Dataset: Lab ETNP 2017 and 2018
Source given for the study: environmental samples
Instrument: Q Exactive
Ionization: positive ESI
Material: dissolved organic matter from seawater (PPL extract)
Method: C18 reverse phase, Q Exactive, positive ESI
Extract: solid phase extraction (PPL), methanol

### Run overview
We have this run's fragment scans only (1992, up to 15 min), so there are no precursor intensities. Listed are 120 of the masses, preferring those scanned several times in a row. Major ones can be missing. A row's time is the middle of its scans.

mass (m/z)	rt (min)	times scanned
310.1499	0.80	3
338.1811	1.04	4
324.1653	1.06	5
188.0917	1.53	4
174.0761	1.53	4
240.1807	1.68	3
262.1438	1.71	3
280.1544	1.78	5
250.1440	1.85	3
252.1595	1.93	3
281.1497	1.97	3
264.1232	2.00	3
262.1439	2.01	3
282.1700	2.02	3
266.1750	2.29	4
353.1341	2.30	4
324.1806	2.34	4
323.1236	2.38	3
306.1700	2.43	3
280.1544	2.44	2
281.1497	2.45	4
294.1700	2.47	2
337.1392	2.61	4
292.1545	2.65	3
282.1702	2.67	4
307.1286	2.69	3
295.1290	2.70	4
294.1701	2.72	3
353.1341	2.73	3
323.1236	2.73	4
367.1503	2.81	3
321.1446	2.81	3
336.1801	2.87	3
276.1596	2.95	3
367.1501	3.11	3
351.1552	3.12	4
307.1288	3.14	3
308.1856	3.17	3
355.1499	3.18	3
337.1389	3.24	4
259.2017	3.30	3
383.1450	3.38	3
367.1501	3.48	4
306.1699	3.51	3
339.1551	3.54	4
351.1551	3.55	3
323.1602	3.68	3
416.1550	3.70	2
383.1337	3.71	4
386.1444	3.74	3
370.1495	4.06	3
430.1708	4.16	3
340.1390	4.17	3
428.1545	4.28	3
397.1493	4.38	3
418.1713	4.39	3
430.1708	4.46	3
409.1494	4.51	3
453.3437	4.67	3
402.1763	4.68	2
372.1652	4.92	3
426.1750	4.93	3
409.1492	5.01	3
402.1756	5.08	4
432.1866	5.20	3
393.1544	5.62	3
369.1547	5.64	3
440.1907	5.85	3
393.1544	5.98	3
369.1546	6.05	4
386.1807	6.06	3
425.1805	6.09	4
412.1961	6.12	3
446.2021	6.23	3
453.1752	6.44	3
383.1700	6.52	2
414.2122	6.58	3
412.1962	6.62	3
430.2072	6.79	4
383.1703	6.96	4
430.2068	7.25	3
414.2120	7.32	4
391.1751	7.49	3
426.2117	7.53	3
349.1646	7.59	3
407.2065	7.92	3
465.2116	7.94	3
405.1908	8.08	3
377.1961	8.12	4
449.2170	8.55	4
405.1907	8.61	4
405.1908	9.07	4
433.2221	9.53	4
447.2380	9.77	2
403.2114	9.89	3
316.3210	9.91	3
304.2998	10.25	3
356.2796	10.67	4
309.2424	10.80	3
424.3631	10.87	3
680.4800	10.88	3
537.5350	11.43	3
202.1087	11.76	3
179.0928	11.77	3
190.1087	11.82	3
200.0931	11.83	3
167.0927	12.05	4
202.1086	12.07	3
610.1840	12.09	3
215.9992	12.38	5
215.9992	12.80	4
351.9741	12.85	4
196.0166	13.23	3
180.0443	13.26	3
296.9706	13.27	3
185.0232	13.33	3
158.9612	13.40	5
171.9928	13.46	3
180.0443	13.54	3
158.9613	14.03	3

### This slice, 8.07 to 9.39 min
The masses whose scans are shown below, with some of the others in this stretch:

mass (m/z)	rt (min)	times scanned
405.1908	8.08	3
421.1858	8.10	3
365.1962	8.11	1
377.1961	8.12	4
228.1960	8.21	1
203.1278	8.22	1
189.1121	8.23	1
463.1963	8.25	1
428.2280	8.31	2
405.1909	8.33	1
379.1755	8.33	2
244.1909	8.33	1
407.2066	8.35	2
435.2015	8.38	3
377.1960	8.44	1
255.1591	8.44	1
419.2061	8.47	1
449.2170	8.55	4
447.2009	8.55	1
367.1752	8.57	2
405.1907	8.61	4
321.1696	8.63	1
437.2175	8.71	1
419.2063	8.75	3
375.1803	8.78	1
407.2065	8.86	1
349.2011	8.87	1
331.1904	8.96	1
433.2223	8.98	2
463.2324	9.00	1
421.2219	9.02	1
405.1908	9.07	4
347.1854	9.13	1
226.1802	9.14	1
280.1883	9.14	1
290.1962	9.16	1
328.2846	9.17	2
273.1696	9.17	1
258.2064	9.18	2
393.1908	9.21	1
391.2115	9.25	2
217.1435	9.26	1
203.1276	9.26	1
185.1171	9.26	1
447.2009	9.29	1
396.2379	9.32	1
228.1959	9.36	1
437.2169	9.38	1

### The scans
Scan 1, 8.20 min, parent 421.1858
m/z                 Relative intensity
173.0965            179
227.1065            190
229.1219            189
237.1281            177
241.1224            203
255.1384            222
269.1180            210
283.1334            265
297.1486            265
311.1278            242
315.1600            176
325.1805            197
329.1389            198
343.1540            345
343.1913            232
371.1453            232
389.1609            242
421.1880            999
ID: Ion C22H29O8+, likely [M+H]+ of C22H28O8; structure open. (p = 0.87).
Peak assignments: 173.0965 = C12H13O+ | 227.1065 = C15H15O2+ | 229.1219 = C15H17O2+ | 237.1281 = C17H17O+ | 241.1224 = C16H17O2+ | 255.1384 = C17H19O2+ | 269.1180 = C17H17O3+ | 283.1334 = C18H19O3+ | 297.1486 = C19H21O3+ | 311.1278 = C19H19O4+ | 315.1600 = C19H23O4+ | 325.1805 = C21H25O3+ loss of CH4O5 | 329.1389 = C19H21O5+ loss of C3H8O3 | 343.1540 = C20H23O5+ loss of C2H6O3 | 343.1913 = C21H27O4+ loss of CH2O4 | 389.1609 = C21H25O7+ loss of CH4O | 421.1880 = C22H29O8+ (precursor)

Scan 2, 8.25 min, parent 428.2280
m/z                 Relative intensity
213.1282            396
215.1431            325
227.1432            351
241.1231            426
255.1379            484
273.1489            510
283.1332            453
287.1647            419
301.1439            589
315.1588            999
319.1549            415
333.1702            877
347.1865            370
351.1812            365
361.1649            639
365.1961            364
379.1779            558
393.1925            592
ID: Ion C21H34NO8+, likely [M+NH4]+ of C21H30O8; structure open. (p = 0.96).
Peak assignments: 213.1282 = C15H17O+ | 215.1431 = C15H19O+ | 227.1432 = C16H19O+ | 283.1332 = C18H19O3+ | 287.1647 = C18H23O3+ | 301.1439 = C18H21O4+ | 315.1588 = C19H23O4+ | 319.1549 = C18H23O5+ | 333.1702 = C19H25O5+ | 347.1865 = C20H27O5+ | 351.1812 = C19H27O6+ loss of C2H7NO2 | 361.1649 = C20H25O6+ | 365.1961 = C20H29O6+ loss of CH5NO2

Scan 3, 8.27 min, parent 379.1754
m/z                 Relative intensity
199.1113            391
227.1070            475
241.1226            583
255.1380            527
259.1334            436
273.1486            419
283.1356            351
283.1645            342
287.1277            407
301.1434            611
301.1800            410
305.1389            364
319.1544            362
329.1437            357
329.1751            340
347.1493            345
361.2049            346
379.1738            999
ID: Composition C20H27O7+; not identified further. (p = 1.00).
Peak assignments: 199.1113 = C14H15O+ | 227.1070 = C15H15O2+ | 241.1226 = C16H17O2+ | 255.1380 = C17H19O2+ | 259.1334 = C16H19O3+ | 273.1486 = C17H21O3+ | 287.1277 = C17H19O4+ loss of C3H8O3 | 301.1434 = C18H21O4+ loss of C2H6O3 | 301.1800 = C19H25O3+ loss of CH2O4 | 305.1389 = C17H21O5+ loss of C3H6O2 | 319.1544 = C18H23O5+ loss of C2H4O2 | 347.1493 = C19H23O6+ loss of CH4O | 379.1738 = C20H27O7+ (precursor)

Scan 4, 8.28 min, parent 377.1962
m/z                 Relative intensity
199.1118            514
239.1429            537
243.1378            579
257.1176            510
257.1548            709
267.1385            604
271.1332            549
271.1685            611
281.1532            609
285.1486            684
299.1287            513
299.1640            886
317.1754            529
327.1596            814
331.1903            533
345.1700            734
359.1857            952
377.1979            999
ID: Ion C21H29O6+, likely [M+H]+ of C21H28O6; structure open. (p = 0.87).
Peak assignments: 199.1118 = C14H15O+ | 239.1429 = C17H19O+ | 243.1378 = C16H19O2+ | 257.1176 = C16H17O3+ | 267.1385 = C18H19O2+ | 271.1332 = C17H19O3+ | 271.1685 = C18H23O2+ | 281.1532 = C19H21O2+ | 285.1486 = C18H21O3+ loss of C3H8O3 | 299.1287 = C18H19O4+ | 299.1640 = C19H23O3+ loss of C2H6O3 | 317.1754 = C19H25O4+ loss of C2H4O2 | 327.1596 = C20H23O4+ | 331.1903 = C20H27O4+ loss of CH2O2 | 345.1700 = C20H25O5+ loss of CH4O | 359.1857 = C21H27O5+ loss of H2O | 377.1979 = C21H29O6+ (precursor)

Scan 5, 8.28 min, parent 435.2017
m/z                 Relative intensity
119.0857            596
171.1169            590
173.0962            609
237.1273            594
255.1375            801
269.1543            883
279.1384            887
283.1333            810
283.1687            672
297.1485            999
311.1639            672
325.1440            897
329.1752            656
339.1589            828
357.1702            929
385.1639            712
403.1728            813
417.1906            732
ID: Ion C23H31O8+, likely [M+H]+ of C23H30O8; structure open. (p = 0.84).
Peak assignments: 119.0857 = C9H11+ | 171.1169 = C13H15+ | 173.0962 = C12H13O+ | 237.1273 = C17H17O+ | 255.1375 = C17H19O2+ | 269.1543 = C18H21O2+ | 283.1333 = C18H19O3+ | 283.1687 = C19H23O2+ | 297.1485 = C19H21O3+ | 311.1639 = C20H23O3+ | 325.1440 = C20H21O4+ | 329.1752 = C20H25O4+ | 339.1589 = C21H23O4+ | 357.1702 = C21H25O5+ loss of C2H6O3 | 385.1639 = C22H25O6+ | 417.1906 = C23H29O7+ loss of H2O

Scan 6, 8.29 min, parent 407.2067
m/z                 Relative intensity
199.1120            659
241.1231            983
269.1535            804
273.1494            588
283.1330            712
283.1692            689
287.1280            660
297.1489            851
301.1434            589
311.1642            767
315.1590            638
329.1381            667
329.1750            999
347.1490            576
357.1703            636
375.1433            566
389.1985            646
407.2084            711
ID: Ion C22H31O7+, likely [M+H]+ of C22H30O7; structure open. (p = 0.92).
Peak assignments: 199.1120 = C14H15O+ | 241.1231 = C16H17O2+ | 269.1535 = C18H21O2+ | 273.1494 = C17H21O3+ | 283.1692 = C19H23O2+ | 287.1280 = C17H19O4+ | 297.1489 = C19H21O3+ | 301.1434 = C18H21O4+ | 311.1642 = C20H23O3+ | 315.1590 = C19H23O4+ loss of C3H8O3 | 329.1381 = C19H21O5+ | 329.1750 = C20H25O4+ loss of C2H6O3 | 347.1490 = C19H23O6+ loss of C3H8O | 357.1703 = C21H25O5+ | 407.2084 = C22H31O7+ (precursor)

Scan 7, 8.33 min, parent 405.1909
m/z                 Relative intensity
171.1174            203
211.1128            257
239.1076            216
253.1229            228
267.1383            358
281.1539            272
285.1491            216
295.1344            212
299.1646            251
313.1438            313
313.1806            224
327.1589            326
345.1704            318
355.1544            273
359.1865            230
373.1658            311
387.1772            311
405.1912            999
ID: Composition C22H29O7+; not identified further. (p = 1.00).
Peak assignments: 171.1174 = C13H15+ | 211.1128 = C15H15O+ | 239.1076 = C16H15O2+ | 253.1229 = C17H17O2+ | 267.1383 = C18H19O2+ | 281.1539 = C19H21O2+ | 285.1491 = C18H21O3+ | 299.1646 = C19H23O3+ | 313.1438 = C19H21O4+ loss of C3H8O3 | 313.1806 = C20H25O3+ loss of C2H4O4 | 327.1589 = C20H23O4+ loss of C2H6O3 | 345.1704 = C20H25O5+ loss of C2H4O2 | 355.1544 = C21H23O5+ | 359.1865 = C21H27O5+ loss of CH2O2 | 373.1658 = C21H25O6+ loss of CH4O | 405.1912 = C22H29O7+ (precursor)

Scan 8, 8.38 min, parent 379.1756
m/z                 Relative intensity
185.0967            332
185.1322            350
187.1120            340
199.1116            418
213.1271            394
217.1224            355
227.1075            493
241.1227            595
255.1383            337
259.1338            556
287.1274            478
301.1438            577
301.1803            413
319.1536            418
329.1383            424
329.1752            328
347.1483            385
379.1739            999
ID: Composition C20H27O7+; not identified further. (p = 1.00).
Peak assignments: 185.0967 = C13H13O+ | 185.1322 = C14H17+ | 187.1120 = C13H15O+ | 199.1116 = C14H15O+ | 213.1271 = C15H17O+ | 217.1224 = C14H17O2+ | 227.1075 = C15H15O2+ | 241.1227 = C16H17O2+ | 255.1383 = C17H19O2+ | 259.1338 = C16H19O3+ | 287.1274 = C17H19O4+ loss of C3H8O3 | 301.1438 = C18H21O4+ loss of C2H6O3 | 301.1803 = C19H25O3+ loss of CH2O4 | 319.1536 = C18H23O5+ loss of C2H4O2 | 329.1383 = C19H21O5+ | 347.1483 = C19H23O6+ loss of CH4O | 379.1739 = C20H27O7+ (precursor)

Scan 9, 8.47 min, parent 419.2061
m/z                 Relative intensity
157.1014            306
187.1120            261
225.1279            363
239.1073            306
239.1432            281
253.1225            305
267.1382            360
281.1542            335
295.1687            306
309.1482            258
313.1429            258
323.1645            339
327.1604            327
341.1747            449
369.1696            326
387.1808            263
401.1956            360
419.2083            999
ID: Composition C23H31O7+; not identified further. (p = 1.00).
Peak assignments: 157.1014 = C12H13+ | 187.1120 = C13H15O+ | 225.1279 = C16H17O+ | 239.1073 = C16H15O2+ | 239.1432 = C17H19O+ | 253.1225 = C17H17O2+ | 267.1382 = C18H19O2+ | 281.1542 = C19H21O2+ | 295.1687 = C20H23O2+ | 309.1482 = C20H21O3+ | 313.1429 = C19H21O4+ | 323.1645 = C21H23O3+ | 341.1747 = C21H25O4+ loss of C2H6O3 | 369.1696 = C22H25O5+ | 387.1808 = C22H27O6+ loss of CH4O | 401.1956 = C23H29O6+ loss of H2O | 419.2083 = C23H31O7+ (precursor)

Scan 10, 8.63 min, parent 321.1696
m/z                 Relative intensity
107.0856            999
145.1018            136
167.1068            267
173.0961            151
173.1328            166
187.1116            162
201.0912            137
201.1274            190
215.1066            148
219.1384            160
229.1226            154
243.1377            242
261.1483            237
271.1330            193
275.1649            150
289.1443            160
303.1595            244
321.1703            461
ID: Composition C18H25O5+; not identified further. (p = 1.00).
Peak assignments: 107.0856 = C8H11+ | 145.1018 = C11H13+ | 167.1068 = C10H15O2+ | 173.0961 = C12H13O+ | 173.1328 = C13H17+ | 187.1116 = C13H15O+ | 201.0912 = C13H13O2+ | 201.1274 = C14H17O+ | 215.1066 = C14H15O2+ | 219.1384 = C14H19O2+ | 229.1226 = C15H17O2+ loss of C3H8O3 | 243.1377 = C16H19O2+ loss of C2H6O3 | 261.1483 = C16H21O3+ loss of C2H4O2 | 271.1330 = C17H19O3+ | 275.1649 = C17H23O3+ loss of CH2O2 | 289.1443 = C17H21O4+ loss of CH4O | 303.1595 = C18H23O4+ loss of H2O | 321.1703 = C18H25O5+ (precursor)

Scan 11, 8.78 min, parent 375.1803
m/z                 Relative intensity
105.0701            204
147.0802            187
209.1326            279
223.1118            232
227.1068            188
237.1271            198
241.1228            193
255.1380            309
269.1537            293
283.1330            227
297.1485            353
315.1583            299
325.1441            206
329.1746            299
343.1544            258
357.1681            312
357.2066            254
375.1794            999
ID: Composition C21H27O6+; not identified further. (p = 1.00).
Peak assignments: 105.0701 = C8H9+ | 147.0802 = C10H11O+ | 209.1326 = C16H17+ | 223.1118 = C16H15O+ | 227.1068 = C15H15O2+ | 237.1271 = C17H17O+ | 241.1228 = C16H17O2+ | 255.1380 = C17H19O2+ | 269.1537 = C18H21O2+ | 283.1330 = C18H19O3+ loss of C3H8O3 | 297.1485 = C19H21O3+ loss of C2H6O3 | 315.1583 = C19H23O4+ loss of C2H4O2 | 325.1441 = C20H21O4+ | 329.1746 = C20H25O4+ loss of CH2O2 | 343.1544 = C20H23O5+ loss of CH4O | 375.1794 = C21H27O6+ (precursor)

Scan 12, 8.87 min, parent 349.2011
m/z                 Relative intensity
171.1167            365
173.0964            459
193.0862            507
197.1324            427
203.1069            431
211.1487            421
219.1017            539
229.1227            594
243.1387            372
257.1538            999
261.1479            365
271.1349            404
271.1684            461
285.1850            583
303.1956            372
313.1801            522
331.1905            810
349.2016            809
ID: Composition C20H29O5+; not identified further. (p = 1.00).
Peak assignments: 171.1167 = C13H15+ | 173.0964 = C12H13O+ | 193.0862 = C11H13O3+ | 197.1324 = C15H17+ | 203.1069 = C13H15O2+ | 211.1487 = C16H19+ | 219.1017 = C13H15O3+ | 229.1227 = C15H17O2+ | 243.1387 = C16H19O2+ | 257.1538 = C17H21O2+ loss of C3H8O3 | 261.1479 = C16H21O3+ loss of C4H8O2 | 271.1684 = C18H23O2+ loss of C2H6O3 | 285.1850 = C19H25O2+ loss of CH2O2 + H2O | 303.1956 = C19H27O3+ loss of CH2O2 | 313.1801 = C20H25O3+ loss of 2 H2O | 331.1905 = C20H27O4+ loss of H2O | 349.2016 = C20H29O5+ (precursor)

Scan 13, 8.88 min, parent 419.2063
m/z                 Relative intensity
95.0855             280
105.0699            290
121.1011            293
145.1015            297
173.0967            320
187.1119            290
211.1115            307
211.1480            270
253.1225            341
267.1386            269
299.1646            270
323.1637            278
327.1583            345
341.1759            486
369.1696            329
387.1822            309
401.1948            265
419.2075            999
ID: Composition C23H31O7+; not identified further. (p = 0.98).
Peak assignments: 95.0855 = C7H11+ | 105.0699 = C8H9+ | 121.1011 = C9H13+ | 145.1015 = C11H13+ | 173.0967 = C12H13O+ | 187.1119 = C13H15O+ | 211.1115 = C15H15O+ | 211.1480 = C16H19+ | 253.1225 = C17H17O2+ | 267.1386 = C18H19O2+ | 299.1646 = C19H23O3+ | 323.1637 = C21H23O3+ | 327.1583 = C20H23O4+ loss of C3H8O3 | 341.1759 = C21H25O4+ loss of C2H6O3 | 369.1696 = C22H25O5+ | 419.2075 = C23H31O7+ (precursor)

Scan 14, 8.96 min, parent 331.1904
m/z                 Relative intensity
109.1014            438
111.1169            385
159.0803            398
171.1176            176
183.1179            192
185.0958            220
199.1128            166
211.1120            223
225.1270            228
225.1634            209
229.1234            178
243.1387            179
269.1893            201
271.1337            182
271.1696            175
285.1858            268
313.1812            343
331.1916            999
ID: Composition C20H27O4+; not identified further. (p = 1.00).
Peak assignments: 109.1014 = C8H13+ | 111.1169 = C8H15+ | 159.0803 = C11H11O+ | 171.1176 = C13H15+ | 183.1179 = C14H15+ | 185.0958 = C13H13O+ | 199.1128 = C14H15O+ | 211.1120 = C15H15O+ | 225.1270 = C16H17O+ | 225.1634 = C17H21+ | 229.1234 = C15H17O2+ | 243.1387 = C16H19O2+ loss of C4H8O2 | 269.1893 = C19H25O+ loss of CH2O3 | 271.1337 = C17H19O3+ loss of C3H8O | 271.1696 = C18H23O2+ loss of C2H4O2 | 285.1858 = C19H25O2+ loss of CH2O2 | 331.1916 = C20H27O4+ (precursor)

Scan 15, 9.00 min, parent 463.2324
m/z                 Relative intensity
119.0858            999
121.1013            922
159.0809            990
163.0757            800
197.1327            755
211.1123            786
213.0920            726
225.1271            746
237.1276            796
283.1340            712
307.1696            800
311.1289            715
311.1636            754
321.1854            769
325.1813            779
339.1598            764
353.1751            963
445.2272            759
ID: Composition C25H35O8+; not identified further. (p = 0.97).
Peak assignments: 119.0858 = C9H11+ | 121.1013 = C9H13+ | 159.0809 = C11H11O+ | 163.0757 = C10H11O2+ | 197.1327 = C15H17+ | 211.1123 = C15H15O+ | 213.0920 = C14H13O2+ | 225.1271 = C16H17O+ | 237.1276 = C17H17O+ | 283.1340 = C18H19O3+ | 311.1636 = C20H23O3+ | 321.1854 = C22H25O2+ | 353.1751 = C22H25O4+

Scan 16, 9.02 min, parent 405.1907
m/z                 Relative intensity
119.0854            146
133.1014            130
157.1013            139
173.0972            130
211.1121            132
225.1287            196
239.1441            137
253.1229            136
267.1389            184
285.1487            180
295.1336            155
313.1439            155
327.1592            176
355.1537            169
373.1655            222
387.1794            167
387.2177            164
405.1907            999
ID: Composition C22H29O7+; not identified further. (p = 1.00).
Peak assignments: 119.0854 = C9H11+ | 133.1014 = C10H13+ | 157.1013 = C12H13+ | 173.0972 = C12H13O+ | 211.1121 = C15H15O+ | 239.1441 = C17H19O+ | 253.1229 = C17H17O2+ | 267.1389 = C18H19O2+ | 285.1487 = C18H21O3+ | 295.1336 = C19H19O3+ | 313.1439 = C19H21O4+ loss of C3H8O3 | 327.1592 = C20H23O4+ loss of C2H6O3 | 355.1537 = C21H23O5+ | 373.1655 = C21H25O6+ loss of CH4O | 387.1794 = C22H27O6+ loss of H2O | 405.1907 = C22H29O7+ (precursor)

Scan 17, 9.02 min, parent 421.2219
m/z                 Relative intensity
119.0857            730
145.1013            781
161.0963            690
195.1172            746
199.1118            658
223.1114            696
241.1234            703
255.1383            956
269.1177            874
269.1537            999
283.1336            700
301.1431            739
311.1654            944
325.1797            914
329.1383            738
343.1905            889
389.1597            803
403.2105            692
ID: Composition C23H33O7+; not identified further. (p = 0.99).
Peak assignments: 119.0857 = C9H11+ | 145.1013 = C11H13+ | 161.0963 = C11H13O+ | 195.1172 = C15H15+ | 199.1118 = C14H15O+ | 223.1114 = C16H15O+ | 241.1234 = C16H17O2+ | 255.1383 = C17H19O2+ | 269.1537 = C18H21O2+ | 301.1431 = C18H21O4+ | 325.1797 = C21H25O3+ | 343.1905 = C21H27O4+ loss of C2H6O3 | 403.2105 = C23H31O6+ loss of H2O

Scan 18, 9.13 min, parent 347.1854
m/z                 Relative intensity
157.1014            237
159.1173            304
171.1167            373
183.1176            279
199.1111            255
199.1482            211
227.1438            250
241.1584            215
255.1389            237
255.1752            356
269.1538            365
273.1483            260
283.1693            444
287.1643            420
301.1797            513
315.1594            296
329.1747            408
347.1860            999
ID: Composition C20H27O5+; not identified further. (p = 1.00).
Peak assignments: 157.1014 = C12H13+ | 159.1173 = C12H15+ | 171.1167 = C13H15+ | 183.1176 = C14H15+ | 199.1111 = C14H15O+ | 199.1482 = C15H19+ | 227.1438 = C16H19O+ | 241.1584 = C17H21O+ | 255.1389 = C17H19O2+ loss of C3H8O3 | 255.1752 = C18H23O+ loss of C2H4O4 | 269.1538 = C18H21O2+ loss of C2H6O3 | 273.1483 = C17H21O3+ loss of C3H6O2 | 283.1693 = C19H23O2+ loss of CH2O2 + H2O | 287.1643 = C18H23O3+ loss of C2H4O2 | 301.1797 = C19H25O3+ loss of CH2O2 | 315.1594 = C19H23O4+ loss of CH4O | 329.1747 = C20H25O4+ loss of H2O | 347.1860 = C20H27O5+ (precursor)

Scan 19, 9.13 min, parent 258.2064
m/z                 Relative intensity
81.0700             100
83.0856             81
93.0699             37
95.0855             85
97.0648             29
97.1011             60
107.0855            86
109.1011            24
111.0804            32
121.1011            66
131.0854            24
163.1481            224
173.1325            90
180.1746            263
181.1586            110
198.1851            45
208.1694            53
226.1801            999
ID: Composition C14H28NO3+; not identified further. (p = 1.00). Class: Fatty Acyls.
Peak assignments: 81.0700 = C6H9+ | 83.0856 = C6H11+ | 95.0855 = C7H11+ | 97.1011 = C7H13+ | 107.0855 = C8H11+ | 121.1011 = C9H13+ | 163.1481 = C12H19+ | 173.1325 = C13H17+ | 180.1746 = C12H22N+ loss of C2H6O3 | 181.1586 = C12H21O+ loss of C2H7NO2 | 198.1851 = C12H24NO+ loss of C2H4O2 | 208.1694 = C13H22NO+ | 226.1801 = C13H24NO2+ loss of CH4O

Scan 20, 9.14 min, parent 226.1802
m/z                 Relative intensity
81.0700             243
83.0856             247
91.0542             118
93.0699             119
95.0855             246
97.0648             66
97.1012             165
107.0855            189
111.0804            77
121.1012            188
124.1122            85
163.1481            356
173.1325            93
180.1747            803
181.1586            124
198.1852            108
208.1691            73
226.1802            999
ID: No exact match. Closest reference: Brassylic acid, O=C(O)CCCCCCCCCCCC(=O)O ([M+H-H2O]+ 227.1642), shifted by -0.9840 (+HN -O). That gives C13H24NO2+. Likely change: O replaced by NH (such as acid to amide). The formula is firmer than the structure.
Peak assignments: 81.0700 = C6H9+ | 83.0856 = C6H11+ | 91.0542 = C7H7+ | 93.0699 = C7H9+ | 95.0855 = C7H11+ | 97.0648 = C6H9O+ | 97.1012 = C7H13+ | 107.0855 = C8H11+ | 111.0804 = C7H11O+ | 121.1012 = C9H13+ | 124.1122 = C8H14N+ | 163.1481 = C12H19+ loss of CH5NO2 | 173.1325 = C13H17+ loss of 2 H2O + NH3 | 180.1747 = C12H22N+ loss of CH2O2 | 181.1586 = C12H21O+ loss of CH3NO | 208.1691 = C13H22NO+ loss of H2O | 226.1802 = C13H24NO2+ (precursor)

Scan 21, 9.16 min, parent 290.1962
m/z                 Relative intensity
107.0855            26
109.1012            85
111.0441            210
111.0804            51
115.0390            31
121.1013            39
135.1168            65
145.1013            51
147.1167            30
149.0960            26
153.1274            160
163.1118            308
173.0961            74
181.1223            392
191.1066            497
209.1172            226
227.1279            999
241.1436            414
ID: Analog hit: 4-Oxododecanedioic acid | O=C(O)CCCCCCCC(=O)CCC(=O)O | [M+NH4]+ | delta +28.0313 | +C2H4. Formula C14H24O5, [M+NH4]+. The scaffold is a hypothesis.
Peak assignments: 107.0855 = C8H11+ | 109.1012 = C8H13+ | 111.0441 = C6H7O2+ | 111.0804 = C7H11O+ | 121.1013 = C9H13+ | 135.1168 = C10H15+ | 145.1013 = C11H13+ | 147.1167 = C11H15+ | 149.0960 = C10H13O+ | 153.1274 = C10H17O+ | 163.1118 = C11H15O+ | 173.0961 = C12H13O+ | 181.1223 = C11H17O2+ | 191.1066 = C12H15O2+ | 209.1172 = C12H17O3+ | 227.1279 = C12H19O4+

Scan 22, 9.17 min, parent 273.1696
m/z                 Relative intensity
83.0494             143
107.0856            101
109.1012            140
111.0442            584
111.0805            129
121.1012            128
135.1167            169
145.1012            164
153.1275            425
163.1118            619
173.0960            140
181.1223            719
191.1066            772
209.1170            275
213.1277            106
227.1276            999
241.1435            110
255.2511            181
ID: Elutes with scan 21, and together they fit one molecule, C14H24O5, as [M+NH4]+ there and [M+H]+ here. That would make the ion C14H25O5+.
Peak assignments: 83.0494 = C5H7O+ | 107.0856 = C8H11+ | 109.1012 = C8H13+ | 111.0442 = C6H7O2+ | 111.0805 = C7H11O+ | 121.1012 = C9H13+ | 135.1167 = C10H15+ | 145.1012 = C11H13+ | 153.1275 = C10H17O+ | 163.1118 = C11H15O+ | 173.0960 = C12H13O+ | 181.1223 = C11H17O2+ loss of C3H8O3 | 191.1066 = C12H15O2+ | 209.1170 = C12H17O3+ | 227.1276 = C12H19O4+ loss of C2H6O | 241.1435 = C13H21O4+ loss of CH4O

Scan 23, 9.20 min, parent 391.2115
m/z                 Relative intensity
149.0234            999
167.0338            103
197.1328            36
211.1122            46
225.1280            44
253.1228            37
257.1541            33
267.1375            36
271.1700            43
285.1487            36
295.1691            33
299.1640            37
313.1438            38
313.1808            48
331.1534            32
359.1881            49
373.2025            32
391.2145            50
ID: Composition C22H31O6+; not identified further. (p = 1.00).
Peak assignments: 149.0234 = C8H5O3+ | 167.0338 = C8H7O4+ | 211.1122 = C15H15O+ | 225.1280 = C16H17O+ | 271.1700 = C18H23O2+ | 313.1808 = C20H25O3+ loss of C2H6O3 | 391.2145 = C22H31O6+ (precursor)

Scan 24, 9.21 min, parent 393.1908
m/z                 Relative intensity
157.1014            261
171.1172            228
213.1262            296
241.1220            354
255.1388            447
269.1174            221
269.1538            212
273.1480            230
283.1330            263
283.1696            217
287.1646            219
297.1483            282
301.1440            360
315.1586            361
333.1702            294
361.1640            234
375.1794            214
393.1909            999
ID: Ion C21H29O7+, likely [M+H]+ of C21H28O7; structure open. (p = 0.85).
Peak assignments: 157.1014 = C12H13+ | 171.1172 = C13H15+ | 241.1220 = C16H17O2+ | 255.1388 = C17H19O2+ | 269.1538 = C18H21O2+ | 273.1480 = C17H21O3+ | 283.1330 = C18H19O3+ | 283.1696 = C19H23O2+ | 287.1646 = C18H23O3+ | 297.1483 = C19H21O3+ | 301.1440 = C18H21O4+ loss of C3H8O3 | 315.1586 = C19H23O4+ loss of C2H6O3 | 333.1702 = C19H25O5+ loss of C2H4O2 | 361.1640 = C20H25O6+ loss of CH4O | 375.1794 = C21H27O6+ loss of H2O | 393.1909 = C21H29O7+ (precursor)

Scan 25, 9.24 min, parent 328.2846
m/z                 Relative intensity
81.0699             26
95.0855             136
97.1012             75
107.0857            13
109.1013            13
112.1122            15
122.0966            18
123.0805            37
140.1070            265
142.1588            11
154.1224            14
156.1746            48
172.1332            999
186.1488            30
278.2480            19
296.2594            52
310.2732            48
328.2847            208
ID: Composition C19H38NO3+; not identified further. (p = 1.00).
Peak assignments: 95.0855 = C7H11+ | 97.1012 = C7H13+ | 140.1070 = C8H14NO+ | 156.1746 = C10H22N+ | 172.1332 = C9H18NO2+ | 296.2594 = C18H34NO2+ loss of CH4O | 328.2847 = C19H38NO3+ (precursor)

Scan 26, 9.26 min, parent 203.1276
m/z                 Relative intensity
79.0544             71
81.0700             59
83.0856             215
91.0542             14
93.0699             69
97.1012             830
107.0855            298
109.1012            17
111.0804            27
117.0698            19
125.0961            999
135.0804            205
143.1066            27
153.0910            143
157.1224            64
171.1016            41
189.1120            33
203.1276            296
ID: Composition C10H19O4+; not identified further. Possibly formed in the source. (p = 1.00).
Peak assignments: 79.0544 = C6H7+ | 81.0700 = C6H9+ | 83.0856 = C6H11+ | 93.0699 = C7H9+ | 97.1012 = C7H13+ | 107.0855 = C8H11+ | 125.0961 = C8H13O+ loss of C2H6O3 | 135.0804 = C9H11O+ | 153.0910 = C9H13O2+ | 157.1224 = C9H17O2+ loss of CH2O2 | 171.1016 = C9H15O3+ loss of CH4O | 203.1276 = C10H19O4+ (precursor)

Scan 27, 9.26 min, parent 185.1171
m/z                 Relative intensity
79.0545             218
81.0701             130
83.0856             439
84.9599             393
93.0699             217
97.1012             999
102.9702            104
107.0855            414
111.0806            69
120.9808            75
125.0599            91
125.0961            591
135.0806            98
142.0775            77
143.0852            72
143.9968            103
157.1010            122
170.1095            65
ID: Composition C10H17O3+; not identified further. (p = 1.00).
Peak assignments: 79.0545 = C6H7+ | 81.0701 = C6H9+ | 83.0856 = C6H11+ | 93.0699 = C7H9+ loss of C3H8O3 | 97.1012 = C7H13+ loss of C3H4O3 | 107.0855 = C8H11+ loss of C2H6O3 | 111.0806 = C7H11O+ loss of C3H6O2 | 125.0599 = C7H9O2+ loss of C3H8O | 125.0961 = C8H13O+ loss of C2H4O2 | 135.0806 = C9H11O+

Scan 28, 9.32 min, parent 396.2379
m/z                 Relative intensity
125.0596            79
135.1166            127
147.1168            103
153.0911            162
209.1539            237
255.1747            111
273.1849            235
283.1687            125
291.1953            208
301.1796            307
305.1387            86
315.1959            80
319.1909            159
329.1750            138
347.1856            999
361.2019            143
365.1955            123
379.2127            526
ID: Ion C21H34NO6+, likely [M+NH4]+ of C21H30O6; structure open. (p = 0.99).
Peak assignments: 125.0596 = C7H9O2+ | 135.1166 = C10H15+ | 147.1168 = C11H15+ | 153.0911 = C9H13O2+ | 209.1539 = C13H21O2+ | 255.1747 = C18H23O+ | 273.1849 = C18H25O2+ | 283.1687 = C19H23O2+ | 291.1953 = C18H27O3+ | 301.1796 = C19H25O3+ | 315.1959 = C20H27O3+ | 319.1909 = C19H27O4+ loss of C2H7NO2 | 329.1750 = C20H25O4+ | 347.1856 = C20H27O5+ | 361.2019 = C21H29O5+ loss of H2O + NH3 | 365.1955 = C20H29O6+ loss of CH5N | 379.2127 = C21H31O6+ loss of NH3

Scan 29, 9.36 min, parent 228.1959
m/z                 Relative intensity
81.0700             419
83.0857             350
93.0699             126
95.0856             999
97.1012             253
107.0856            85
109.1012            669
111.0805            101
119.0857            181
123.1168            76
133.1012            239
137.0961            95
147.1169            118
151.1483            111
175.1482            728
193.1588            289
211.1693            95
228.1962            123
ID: Composition C13H26NO2+; not identified further. (p = 1.00). Class: Fatty Acyls.
Peak assignments: 81.0700 = C6H9+ | 83.0857 = C6H11+ | 93.0699 = C7H9+ | 95.0856 = C7H11+ | 97.1012 = C7H13+ | 107.0856 = C8H11+ | 109.1012 = C8H13+ | 111.0805 = C7H11O+ | 119.0857 = C9H11+ | 123.1168 = C9H15+ | 133.1012 = C10H13+ | 147.1169 = C11H15+ | 151.1483 = C11H19+ loss of C2H7NO2 | 175.1482 = C13H19+ loss of 2 H2O + NH3 | 193.1588 = C13H21O+ loss of H2O + NH3 | 211.1693 = C13H23O2+ loss of NH3 | 228.1962 = C13H26NO2+ (precursor)

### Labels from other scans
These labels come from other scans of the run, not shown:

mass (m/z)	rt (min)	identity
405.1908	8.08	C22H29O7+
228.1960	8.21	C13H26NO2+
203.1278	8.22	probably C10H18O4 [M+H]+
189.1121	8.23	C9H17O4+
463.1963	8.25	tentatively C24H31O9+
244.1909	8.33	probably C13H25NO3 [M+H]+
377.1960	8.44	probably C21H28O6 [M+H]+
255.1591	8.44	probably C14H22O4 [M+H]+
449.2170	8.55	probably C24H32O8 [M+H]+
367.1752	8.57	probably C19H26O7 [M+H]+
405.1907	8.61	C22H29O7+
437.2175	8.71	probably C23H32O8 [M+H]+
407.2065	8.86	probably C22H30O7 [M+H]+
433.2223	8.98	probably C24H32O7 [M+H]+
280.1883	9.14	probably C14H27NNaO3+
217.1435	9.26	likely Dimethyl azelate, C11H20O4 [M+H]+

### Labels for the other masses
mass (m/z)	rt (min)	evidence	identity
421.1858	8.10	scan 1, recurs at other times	probably C22H28O8 [M+H]+ (perhaps background, or a peak's tail)
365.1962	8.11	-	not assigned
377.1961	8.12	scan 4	probably C21H28O6 [M+H]+
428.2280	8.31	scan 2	probably C21H30O8 [M+NH4]+
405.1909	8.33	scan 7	C22H29O7+
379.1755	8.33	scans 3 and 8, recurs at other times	C20H27O7+ (perhaps background, or a peak's tail)
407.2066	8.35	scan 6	probably C22H30O7 [M+H]+
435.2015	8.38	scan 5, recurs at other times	probably C23H30O8 [M+H]+ (perhaps background, or a peak's tail)
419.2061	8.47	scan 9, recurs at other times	C23H31O7+ (perhaps background, or a peak's tail)
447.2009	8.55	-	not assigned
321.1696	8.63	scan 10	C18H25O5+
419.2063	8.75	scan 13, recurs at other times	C23H31O7+ (perhaps background, or a peak's tail)
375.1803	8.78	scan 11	C21H27O6+
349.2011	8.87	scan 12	C20H29O5+
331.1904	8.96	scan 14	C20H27O4+
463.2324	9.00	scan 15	C25H35O8+
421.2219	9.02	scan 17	C23H33O7+
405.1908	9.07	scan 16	C22H29O7+
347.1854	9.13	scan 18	C20H27O5+
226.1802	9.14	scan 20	C13H24NO2+
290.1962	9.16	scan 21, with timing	probably [M+NH4]+ of the molecule that gives 273.1696 (C14H24O5)
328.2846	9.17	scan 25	C19H38NO3+
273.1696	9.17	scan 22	probably C14H24O5 [M+H]+
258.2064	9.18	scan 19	C14H28NO3+
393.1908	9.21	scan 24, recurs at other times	probably C21H28O7 [M+H]+ (perhaps background, or a peak's tail)
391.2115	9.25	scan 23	C22H31O6+
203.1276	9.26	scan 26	C10H19O4+
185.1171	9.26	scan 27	C10H17O3+
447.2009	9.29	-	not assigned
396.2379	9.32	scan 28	probably C21H30O6 [M+NH4]+
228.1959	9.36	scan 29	C13H26NO2+
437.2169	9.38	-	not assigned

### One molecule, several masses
- At 9.17 min, 2 masses probably come from one molecule, C14H24O5: 273.1696 [M+H]+ and 290.1962 [M+NH4]+.